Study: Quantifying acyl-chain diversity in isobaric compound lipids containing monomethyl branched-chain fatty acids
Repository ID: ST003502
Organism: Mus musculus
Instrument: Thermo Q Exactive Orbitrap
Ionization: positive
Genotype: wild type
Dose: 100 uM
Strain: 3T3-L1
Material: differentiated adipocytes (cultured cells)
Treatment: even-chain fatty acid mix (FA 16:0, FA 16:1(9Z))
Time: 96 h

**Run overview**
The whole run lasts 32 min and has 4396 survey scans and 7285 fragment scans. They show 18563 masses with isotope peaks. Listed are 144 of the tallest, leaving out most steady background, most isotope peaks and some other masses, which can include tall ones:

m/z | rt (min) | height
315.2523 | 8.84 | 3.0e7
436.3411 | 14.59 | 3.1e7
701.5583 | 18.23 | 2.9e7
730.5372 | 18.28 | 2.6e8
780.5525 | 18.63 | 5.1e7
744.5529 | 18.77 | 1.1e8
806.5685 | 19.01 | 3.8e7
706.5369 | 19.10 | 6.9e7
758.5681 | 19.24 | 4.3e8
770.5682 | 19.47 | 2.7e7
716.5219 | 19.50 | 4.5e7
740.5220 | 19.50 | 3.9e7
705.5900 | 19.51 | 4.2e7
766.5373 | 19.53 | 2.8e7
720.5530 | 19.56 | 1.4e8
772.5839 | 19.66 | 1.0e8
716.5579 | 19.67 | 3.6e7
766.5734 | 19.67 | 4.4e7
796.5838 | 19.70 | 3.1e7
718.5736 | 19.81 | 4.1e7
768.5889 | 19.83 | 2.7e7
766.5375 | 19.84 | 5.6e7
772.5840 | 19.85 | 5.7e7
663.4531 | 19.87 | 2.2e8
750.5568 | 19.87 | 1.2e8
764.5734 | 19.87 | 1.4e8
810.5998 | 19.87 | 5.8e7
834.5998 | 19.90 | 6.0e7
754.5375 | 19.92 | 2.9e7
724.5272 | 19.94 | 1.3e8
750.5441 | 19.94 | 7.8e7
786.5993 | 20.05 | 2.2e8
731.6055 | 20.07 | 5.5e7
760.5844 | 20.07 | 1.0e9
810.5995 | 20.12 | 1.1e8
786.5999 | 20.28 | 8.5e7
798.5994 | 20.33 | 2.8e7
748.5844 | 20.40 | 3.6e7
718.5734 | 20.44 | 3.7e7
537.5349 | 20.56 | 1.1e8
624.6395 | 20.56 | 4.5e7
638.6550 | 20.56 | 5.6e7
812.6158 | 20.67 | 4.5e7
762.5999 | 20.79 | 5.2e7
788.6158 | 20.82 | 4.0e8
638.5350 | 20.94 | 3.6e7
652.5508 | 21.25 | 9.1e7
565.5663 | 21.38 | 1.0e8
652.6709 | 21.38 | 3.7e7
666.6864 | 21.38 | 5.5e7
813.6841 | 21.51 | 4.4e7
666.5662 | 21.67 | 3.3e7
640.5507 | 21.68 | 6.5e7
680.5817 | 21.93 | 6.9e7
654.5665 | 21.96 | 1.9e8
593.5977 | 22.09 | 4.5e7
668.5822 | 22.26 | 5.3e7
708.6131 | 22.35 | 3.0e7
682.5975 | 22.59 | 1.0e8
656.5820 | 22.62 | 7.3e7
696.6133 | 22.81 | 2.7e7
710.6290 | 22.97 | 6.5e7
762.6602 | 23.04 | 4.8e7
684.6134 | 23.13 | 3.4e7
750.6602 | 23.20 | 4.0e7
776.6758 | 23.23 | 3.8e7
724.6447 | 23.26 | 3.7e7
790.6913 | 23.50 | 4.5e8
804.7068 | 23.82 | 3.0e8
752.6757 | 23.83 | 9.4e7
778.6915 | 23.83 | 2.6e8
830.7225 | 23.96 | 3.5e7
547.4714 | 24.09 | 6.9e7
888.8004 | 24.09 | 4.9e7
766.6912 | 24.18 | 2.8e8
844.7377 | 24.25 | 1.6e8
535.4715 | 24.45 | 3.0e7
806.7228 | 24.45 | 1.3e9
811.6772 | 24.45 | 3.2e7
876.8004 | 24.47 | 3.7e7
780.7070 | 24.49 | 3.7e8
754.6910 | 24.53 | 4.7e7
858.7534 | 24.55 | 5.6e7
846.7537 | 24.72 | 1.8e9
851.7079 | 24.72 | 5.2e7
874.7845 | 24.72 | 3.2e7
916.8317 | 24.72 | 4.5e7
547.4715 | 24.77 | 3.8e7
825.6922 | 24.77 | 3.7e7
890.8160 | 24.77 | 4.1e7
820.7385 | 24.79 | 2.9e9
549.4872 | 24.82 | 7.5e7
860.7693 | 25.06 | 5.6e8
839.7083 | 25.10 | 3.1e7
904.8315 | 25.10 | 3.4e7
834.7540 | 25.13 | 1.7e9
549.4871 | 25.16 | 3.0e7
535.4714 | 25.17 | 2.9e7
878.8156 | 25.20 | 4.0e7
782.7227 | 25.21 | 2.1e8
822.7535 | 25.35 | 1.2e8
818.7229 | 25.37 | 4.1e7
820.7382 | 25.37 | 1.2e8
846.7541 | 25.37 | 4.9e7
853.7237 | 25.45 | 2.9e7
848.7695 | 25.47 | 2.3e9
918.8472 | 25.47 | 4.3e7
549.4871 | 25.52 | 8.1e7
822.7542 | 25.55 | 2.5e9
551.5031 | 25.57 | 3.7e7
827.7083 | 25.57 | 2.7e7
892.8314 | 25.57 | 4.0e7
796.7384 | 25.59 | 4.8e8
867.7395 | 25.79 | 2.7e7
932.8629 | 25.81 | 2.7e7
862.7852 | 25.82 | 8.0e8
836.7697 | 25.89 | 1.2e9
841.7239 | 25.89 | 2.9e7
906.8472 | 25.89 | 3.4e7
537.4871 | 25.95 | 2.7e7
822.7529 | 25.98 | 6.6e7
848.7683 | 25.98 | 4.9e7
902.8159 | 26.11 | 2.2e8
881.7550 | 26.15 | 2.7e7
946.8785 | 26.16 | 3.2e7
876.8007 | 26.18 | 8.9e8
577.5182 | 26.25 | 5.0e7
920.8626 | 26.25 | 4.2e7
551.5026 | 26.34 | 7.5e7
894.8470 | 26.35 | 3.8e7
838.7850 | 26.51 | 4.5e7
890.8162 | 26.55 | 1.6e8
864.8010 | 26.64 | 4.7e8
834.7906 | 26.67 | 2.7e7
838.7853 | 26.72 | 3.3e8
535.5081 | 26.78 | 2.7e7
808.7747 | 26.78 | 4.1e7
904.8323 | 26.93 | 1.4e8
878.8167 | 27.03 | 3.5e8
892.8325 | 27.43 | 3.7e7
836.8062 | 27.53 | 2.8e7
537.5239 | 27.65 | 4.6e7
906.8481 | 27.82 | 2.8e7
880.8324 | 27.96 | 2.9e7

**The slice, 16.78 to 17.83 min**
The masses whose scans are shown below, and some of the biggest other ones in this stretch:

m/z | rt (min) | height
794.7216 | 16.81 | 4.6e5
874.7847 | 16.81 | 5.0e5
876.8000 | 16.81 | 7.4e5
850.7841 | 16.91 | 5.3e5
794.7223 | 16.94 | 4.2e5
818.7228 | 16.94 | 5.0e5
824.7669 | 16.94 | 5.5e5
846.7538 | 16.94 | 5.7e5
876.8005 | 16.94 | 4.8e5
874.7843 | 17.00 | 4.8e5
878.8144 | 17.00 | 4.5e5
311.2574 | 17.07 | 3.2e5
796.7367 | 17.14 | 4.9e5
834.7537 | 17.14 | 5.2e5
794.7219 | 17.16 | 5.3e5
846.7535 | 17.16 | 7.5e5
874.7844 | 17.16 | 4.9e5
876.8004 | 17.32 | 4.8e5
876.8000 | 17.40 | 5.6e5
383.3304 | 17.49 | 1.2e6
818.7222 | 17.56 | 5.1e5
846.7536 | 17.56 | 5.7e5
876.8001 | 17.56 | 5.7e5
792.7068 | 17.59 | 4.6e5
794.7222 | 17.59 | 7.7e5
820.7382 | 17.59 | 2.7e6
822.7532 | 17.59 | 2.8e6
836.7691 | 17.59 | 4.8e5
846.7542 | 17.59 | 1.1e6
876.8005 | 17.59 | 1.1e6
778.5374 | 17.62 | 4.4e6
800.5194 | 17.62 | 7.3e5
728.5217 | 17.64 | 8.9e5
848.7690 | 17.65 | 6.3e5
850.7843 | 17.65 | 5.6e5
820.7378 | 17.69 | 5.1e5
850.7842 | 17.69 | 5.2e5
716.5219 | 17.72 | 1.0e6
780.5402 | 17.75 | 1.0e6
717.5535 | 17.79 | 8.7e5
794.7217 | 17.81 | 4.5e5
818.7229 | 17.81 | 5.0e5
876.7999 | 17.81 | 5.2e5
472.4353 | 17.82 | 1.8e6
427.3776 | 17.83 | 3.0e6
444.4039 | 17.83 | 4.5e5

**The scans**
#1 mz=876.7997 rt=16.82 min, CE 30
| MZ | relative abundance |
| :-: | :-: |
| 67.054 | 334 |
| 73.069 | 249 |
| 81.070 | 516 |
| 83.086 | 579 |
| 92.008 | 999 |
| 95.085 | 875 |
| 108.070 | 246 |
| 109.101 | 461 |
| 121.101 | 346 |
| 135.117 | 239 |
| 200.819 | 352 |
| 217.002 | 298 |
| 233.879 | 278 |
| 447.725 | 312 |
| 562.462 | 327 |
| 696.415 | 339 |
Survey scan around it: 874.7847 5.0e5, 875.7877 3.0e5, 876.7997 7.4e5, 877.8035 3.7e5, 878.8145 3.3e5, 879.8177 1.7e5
Ion formula probably C55H106NO6+. This scan alone may not settle the call.

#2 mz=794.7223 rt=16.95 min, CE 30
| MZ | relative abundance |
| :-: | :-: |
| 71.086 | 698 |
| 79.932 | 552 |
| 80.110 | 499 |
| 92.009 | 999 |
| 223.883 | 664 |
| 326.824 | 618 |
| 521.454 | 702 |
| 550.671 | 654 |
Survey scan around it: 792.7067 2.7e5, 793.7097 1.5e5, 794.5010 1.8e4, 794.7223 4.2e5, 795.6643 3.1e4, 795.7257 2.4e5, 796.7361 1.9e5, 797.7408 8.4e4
Ion formula probably C49H96NO6+. Some main peaks are unassigned, so the spectrum may be mixed.

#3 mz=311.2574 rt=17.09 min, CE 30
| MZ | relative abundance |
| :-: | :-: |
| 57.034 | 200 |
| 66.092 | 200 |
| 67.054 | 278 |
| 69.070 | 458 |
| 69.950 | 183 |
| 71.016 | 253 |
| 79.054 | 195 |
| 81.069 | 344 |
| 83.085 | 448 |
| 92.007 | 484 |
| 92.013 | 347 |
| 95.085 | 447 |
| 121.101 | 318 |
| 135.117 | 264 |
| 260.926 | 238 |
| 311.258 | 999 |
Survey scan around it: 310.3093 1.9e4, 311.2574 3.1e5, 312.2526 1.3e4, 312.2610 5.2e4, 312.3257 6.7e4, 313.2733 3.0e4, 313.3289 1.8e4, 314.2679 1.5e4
Ion formula C19H35O3+; adduct and structure open. (p = 0.98).
Structure candidates, most likely first:
  S-Methoprene, COC(C)(C)CCCC(C)CC=CC(C)=CC(=O)OC(C)C as [M+H]+ 0.11
  Avocadene 1-acetate, C=CCCCCCCCCCCCC(O)CC(O)COC(C)=O as [M+H-H2O]+ 0.03
  not listed 0.86
Peak formulas, by exact mass:
  311.258 precursor
  135.117 C10H15+ (loss of C9H20O3)
  121.101 C9H13+ (loss of C10H22O3)
  95.085 C7H11+
  83.085 C6H11+
  81.069 C6H9+
  79.054 C6H7+
  69.070 C5H9+
  67.054 C5H7+
  57.034 C3H5O+

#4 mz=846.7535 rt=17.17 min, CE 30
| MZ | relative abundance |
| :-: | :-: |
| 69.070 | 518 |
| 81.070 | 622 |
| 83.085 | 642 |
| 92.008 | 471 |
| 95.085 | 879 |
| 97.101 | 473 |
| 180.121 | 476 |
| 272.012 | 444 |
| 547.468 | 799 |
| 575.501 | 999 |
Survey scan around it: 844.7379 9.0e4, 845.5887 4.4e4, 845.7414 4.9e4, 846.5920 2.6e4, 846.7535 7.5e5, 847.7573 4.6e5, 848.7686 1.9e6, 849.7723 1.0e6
Ion formula probably C53H100NO6+.
Peak formulas, by exact mass:
  575.501 C37H67O4+
  97.101 C7H13+
  95.085 C7H11+
  83.085 C6H11+
  81.070 C6H9+
  69.070 C5H9+

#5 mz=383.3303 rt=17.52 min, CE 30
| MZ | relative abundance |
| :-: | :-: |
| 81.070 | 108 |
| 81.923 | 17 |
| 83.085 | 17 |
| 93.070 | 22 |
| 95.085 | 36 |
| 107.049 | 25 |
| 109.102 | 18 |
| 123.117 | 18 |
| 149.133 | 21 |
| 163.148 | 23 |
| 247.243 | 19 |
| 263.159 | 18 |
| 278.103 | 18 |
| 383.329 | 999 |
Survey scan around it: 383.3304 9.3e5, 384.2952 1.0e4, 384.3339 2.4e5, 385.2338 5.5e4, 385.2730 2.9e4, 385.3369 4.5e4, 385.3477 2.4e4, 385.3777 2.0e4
C27H43O+; most likely C27H42O as [M+H]+. No structure assigned. (p = 0.70).
Structure candidates for C27H42O [M+H]+, most likely first:
  3,5-cholestadien-7-one, CC(C)CCCC(C)C1CCC2C3C(=O)C=C4C=CCCC4(C)C3CCC12C 0.40
  CC(C)CCCC(C)C1CCC2C3=CC=C4CC(=O)CCC4(C)C3CCC21C 0.21
  CC(C)CCCC(C)C1CCC2C3C(C=O)=C4C=CCCC4(C)C3CCC12C 0.10
  CC(C)CCCC(C)C1CCC2C3CC=C4C(=O)C=CCC4(C)C3CCC12C 0.04
  CC(C)CCCC(C)C1CCC2C3CC(=O)C4=CC=CCC4(C)C3CCC12C 0.04
  not listed 0.21
Peak formulas, by exact mass:
  383.329 precursor
  163.148 C12H19+
  149.133 C11H17+
  123.117 C9H15+
  109.102 C8H13+
  107.049 C7H7O+
  95.085 C7H11+
  93.070 C7H9+
  83.085 C6H11+
  81.070 C6H9+

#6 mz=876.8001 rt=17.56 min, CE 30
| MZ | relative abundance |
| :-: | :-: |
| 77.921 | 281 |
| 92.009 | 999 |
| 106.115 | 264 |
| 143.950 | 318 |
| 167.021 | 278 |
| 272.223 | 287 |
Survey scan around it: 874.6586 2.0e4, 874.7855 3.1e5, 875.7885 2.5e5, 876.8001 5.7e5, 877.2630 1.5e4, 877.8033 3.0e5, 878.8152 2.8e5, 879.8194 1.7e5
Ion formula probably C55H106NO6+. This scan alone may not settle the call. (p = 0.72).
Peak formulas, by exact mass:
  167.021 C7H5NO4+•

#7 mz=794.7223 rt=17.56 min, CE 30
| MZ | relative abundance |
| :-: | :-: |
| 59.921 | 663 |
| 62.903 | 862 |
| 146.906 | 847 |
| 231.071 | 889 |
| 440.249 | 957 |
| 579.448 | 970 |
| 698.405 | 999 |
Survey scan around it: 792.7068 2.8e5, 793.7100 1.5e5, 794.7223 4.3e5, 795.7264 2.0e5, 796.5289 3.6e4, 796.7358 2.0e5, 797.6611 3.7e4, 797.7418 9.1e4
Ion formula probably C49H96NO6+. This scan alone may not settle the call. Some main peaks are unassigned, so the spectrum may be mixed.

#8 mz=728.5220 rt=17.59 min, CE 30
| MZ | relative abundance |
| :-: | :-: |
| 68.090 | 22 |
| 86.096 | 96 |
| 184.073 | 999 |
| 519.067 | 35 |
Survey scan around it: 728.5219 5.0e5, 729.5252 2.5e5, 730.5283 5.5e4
C40H75NO8P+; most likely C40H74NO8P as [M+H]+. No structure assigned. (p = 0.89). Likely class: Glycerophospholipids.
Peak formulas, by exact mass:
  184.073 C5H15NO4P+
  86.096 C5H12N+

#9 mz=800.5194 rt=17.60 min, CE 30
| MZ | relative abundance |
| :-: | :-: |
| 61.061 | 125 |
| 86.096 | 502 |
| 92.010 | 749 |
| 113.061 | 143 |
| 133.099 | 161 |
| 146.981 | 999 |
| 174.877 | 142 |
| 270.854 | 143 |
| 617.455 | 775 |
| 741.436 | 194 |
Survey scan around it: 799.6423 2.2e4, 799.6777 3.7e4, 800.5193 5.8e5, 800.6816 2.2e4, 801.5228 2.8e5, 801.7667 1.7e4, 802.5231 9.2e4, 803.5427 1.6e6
Probably PC 36:6, C44H76NO8P, as [M+Na]+. Another ion of the same compound would help confirm this. (p = 0.83).
Peak formulas, by exact mass:
  617.455 C41H61O4+
  146.981 C2H5NaO4P+
  92.010 C3H3NNaO+
  86.096 C5H12N+

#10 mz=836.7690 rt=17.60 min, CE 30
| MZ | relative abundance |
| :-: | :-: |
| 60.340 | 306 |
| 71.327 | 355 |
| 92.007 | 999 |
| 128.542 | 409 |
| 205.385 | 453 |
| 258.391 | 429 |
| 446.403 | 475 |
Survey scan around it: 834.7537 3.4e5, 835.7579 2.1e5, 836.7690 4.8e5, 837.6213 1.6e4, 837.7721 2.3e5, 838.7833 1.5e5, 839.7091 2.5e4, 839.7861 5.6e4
Ion formula probably C52H102NO6+. This scan alone may not settle the call. Some main peaks are unassigned, so the spectrum may be mixed.

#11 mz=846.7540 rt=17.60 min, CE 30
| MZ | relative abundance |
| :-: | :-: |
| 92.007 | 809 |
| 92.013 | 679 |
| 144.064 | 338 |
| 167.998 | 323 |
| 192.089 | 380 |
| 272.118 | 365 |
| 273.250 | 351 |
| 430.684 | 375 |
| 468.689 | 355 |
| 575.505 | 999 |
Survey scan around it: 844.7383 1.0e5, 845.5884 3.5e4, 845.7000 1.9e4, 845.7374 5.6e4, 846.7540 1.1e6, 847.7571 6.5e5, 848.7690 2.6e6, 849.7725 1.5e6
Ion formula probably C53H100NO6+.

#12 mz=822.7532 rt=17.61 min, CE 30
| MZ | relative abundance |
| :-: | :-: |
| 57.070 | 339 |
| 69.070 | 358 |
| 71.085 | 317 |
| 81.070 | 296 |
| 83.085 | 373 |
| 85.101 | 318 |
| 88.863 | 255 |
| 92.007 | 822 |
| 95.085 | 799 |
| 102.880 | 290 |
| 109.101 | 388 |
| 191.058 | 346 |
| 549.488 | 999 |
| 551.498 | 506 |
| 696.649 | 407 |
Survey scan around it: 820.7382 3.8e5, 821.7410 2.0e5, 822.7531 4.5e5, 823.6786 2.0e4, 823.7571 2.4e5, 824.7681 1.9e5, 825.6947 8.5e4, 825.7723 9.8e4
Ion formula C51H100NO6+; adduct and structure open. (p = 1.00).
Peak formulas, by exact mass:
  696.649 C43H86NO5+ (loss of C8H14O)
  109.101 C8H13+
  95.085 C7H11+
  85.101 C6H13+
  83.085 C6H11+
  81.070 C6H9+
  71.085 C5H11+
  69.070 C5H9+
  57.070 C4H9+

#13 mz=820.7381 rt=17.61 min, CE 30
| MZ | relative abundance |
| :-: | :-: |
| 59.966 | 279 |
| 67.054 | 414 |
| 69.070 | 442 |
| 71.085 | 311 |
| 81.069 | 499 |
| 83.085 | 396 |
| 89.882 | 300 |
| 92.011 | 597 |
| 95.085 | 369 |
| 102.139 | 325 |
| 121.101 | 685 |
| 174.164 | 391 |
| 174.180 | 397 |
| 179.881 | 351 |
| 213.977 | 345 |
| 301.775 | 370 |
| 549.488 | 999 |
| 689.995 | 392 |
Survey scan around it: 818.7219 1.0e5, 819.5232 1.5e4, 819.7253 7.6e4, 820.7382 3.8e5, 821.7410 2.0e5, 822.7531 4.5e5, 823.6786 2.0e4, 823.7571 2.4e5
Ion formula probably C51H98NO6+.
Peak formulas, by exact mass:
  549.488 C35H65O4+
  121.101 C9H13+
  95.085 C7H11+
  83.085 C6H11+
  81.069 C6H9+
  71.085 C5H11+
  69.070 C5H9+
  67.054 C5H7+

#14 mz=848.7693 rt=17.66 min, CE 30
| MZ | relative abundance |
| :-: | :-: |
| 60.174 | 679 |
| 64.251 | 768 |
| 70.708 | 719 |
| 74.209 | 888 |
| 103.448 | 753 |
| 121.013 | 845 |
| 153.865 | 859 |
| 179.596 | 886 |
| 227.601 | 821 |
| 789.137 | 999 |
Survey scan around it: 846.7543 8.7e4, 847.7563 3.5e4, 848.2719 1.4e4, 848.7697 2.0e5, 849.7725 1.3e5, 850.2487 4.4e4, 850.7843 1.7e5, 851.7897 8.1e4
Ion formula probably C53H102NO6+. Some main peaks are unassigned, so the spectrum may be mixed.

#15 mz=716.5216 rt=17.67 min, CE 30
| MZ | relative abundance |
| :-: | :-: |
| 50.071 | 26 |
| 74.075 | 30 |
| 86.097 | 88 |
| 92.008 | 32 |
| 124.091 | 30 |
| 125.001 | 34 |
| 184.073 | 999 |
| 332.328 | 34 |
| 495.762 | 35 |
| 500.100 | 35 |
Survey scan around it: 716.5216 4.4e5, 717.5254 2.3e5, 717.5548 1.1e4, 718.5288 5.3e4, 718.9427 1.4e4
Ion formula probably C39H75NO8P+. This scan alone may not settle the call. (p = 0.89).
Peak formulas, by exact mass:
  184.073 C5H15NO4P+
  86.097 C5H12N+

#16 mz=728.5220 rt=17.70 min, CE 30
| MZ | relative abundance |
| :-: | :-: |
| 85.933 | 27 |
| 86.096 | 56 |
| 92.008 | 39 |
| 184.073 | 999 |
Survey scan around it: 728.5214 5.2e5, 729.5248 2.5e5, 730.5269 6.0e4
C40H75NO8P+; most likely C40H74NO8P as [M+H]+. No structure assigned. (p = 0.89).
Peak formulas, by exact mass:
  184.073 C5H15NO4P+
  86.096 C5H12N+

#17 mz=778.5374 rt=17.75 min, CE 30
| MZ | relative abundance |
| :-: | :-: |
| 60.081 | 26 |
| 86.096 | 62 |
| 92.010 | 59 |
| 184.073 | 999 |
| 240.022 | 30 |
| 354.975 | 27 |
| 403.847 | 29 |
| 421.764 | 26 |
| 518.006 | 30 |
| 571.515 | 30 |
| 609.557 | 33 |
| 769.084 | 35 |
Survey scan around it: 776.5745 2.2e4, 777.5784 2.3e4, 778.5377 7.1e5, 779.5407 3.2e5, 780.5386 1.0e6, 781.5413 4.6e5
Appears at about the same time as scan 9, and together they fit one molecule, C44H76NO8P, as [M+Na]+ there and [M+H]+ here. Level 3: PC 36:6 | C44H76NO8P | [M+H]+.
Peak formulas, by exact mass:
  184.073 C5H15NO4P+
  86.096 C5H12N+

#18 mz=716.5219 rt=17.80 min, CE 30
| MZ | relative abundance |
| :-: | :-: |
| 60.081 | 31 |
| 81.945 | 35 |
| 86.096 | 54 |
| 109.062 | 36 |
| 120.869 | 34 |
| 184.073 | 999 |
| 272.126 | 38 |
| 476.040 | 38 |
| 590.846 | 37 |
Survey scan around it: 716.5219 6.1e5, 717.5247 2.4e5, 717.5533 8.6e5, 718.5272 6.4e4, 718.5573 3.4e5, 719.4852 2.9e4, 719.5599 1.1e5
Ion formula C39H75NO8P+; adduct and structure open. (p = 0.93).
Peak formulas, by exact mass:
  184.073 C5H15NO4P+
  86.096 C5H12N+

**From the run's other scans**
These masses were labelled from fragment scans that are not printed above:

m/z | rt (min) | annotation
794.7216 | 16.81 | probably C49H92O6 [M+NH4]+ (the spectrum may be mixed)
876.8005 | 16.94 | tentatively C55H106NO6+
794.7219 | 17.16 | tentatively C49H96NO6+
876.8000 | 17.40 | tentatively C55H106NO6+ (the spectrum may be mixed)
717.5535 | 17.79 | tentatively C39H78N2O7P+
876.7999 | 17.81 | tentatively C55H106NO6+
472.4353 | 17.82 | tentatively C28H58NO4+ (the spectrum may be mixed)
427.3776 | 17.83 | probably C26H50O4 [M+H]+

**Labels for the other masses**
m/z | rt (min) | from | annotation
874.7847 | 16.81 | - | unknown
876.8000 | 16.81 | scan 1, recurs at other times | tentatively C55H106NO6+ (perhaps background, or a peak's tail)
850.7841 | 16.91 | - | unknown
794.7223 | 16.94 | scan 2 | tentatively C49H96NO6+ (the spectrum may be mixed)
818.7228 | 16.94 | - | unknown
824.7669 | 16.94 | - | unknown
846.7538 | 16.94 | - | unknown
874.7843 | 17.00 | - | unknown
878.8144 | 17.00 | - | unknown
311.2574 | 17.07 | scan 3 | C19H35O3+
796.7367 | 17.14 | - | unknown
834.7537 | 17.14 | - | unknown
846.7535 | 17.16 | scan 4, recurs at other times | tentatively C53H100NO6+ (perhaps background, or a peak's tail)
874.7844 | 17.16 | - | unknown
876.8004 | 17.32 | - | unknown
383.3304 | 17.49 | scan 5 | probably C27H42O [M+H]+
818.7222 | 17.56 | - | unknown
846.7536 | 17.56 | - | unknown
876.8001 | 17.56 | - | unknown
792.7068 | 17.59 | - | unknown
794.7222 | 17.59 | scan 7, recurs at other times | tentatively C49H96NO6+ (the spectrum may be mixed) (perhaps background, or a peak's tail)
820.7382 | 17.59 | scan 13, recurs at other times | tentatively C51H98NO6+ (perhaps background, or a peak's tail)
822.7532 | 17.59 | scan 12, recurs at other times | C51H100NO6+ (perhaps background, or a peak's tail)
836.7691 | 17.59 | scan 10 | tentatively C52H102NO6+ (the spectrum may be mixed)
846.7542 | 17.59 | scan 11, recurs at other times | tentatively C53H100NO6+ (perhaps background, or a peak's tail)
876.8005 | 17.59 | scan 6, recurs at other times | tentatively C55H106NO6+ (perhaps background, or a peak's tail)
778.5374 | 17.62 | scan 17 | PC 36:6, C44H76NO8P [M+H]+
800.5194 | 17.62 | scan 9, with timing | probably [M+Na]+ of the molecule that gives 778.5374 (PC 36:6)
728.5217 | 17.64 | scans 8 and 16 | probably C40H74NO8P [M+H]+
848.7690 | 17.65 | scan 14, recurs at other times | tentatively C53H102NO6+ (the spectrum may be mixed) (perhaps background, or a peak's tail)
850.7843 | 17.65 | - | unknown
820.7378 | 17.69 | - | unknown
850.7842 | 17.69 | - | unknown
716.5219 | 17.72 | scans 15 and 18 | tentatively C39H75NO8P+
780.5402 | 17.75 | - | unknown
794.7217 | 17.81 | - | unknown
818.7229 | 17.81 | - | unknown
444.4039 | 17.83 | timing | probably [M+NH4]+ of the molecule that gives 427.3776 (C26H50O4)

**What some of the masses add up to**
- At 17.62 min, 2 masses probably come from one molecule, PC 36:6 (C44H76NO8P): 778.5374 [M+H]+ and 800.5194 [M+Na]+.
- At 17.83 min, 2 masses probably come from one molecule, C26H50O4: 427.3776 [M+H]+ and 444.4039 [M+NH4]+.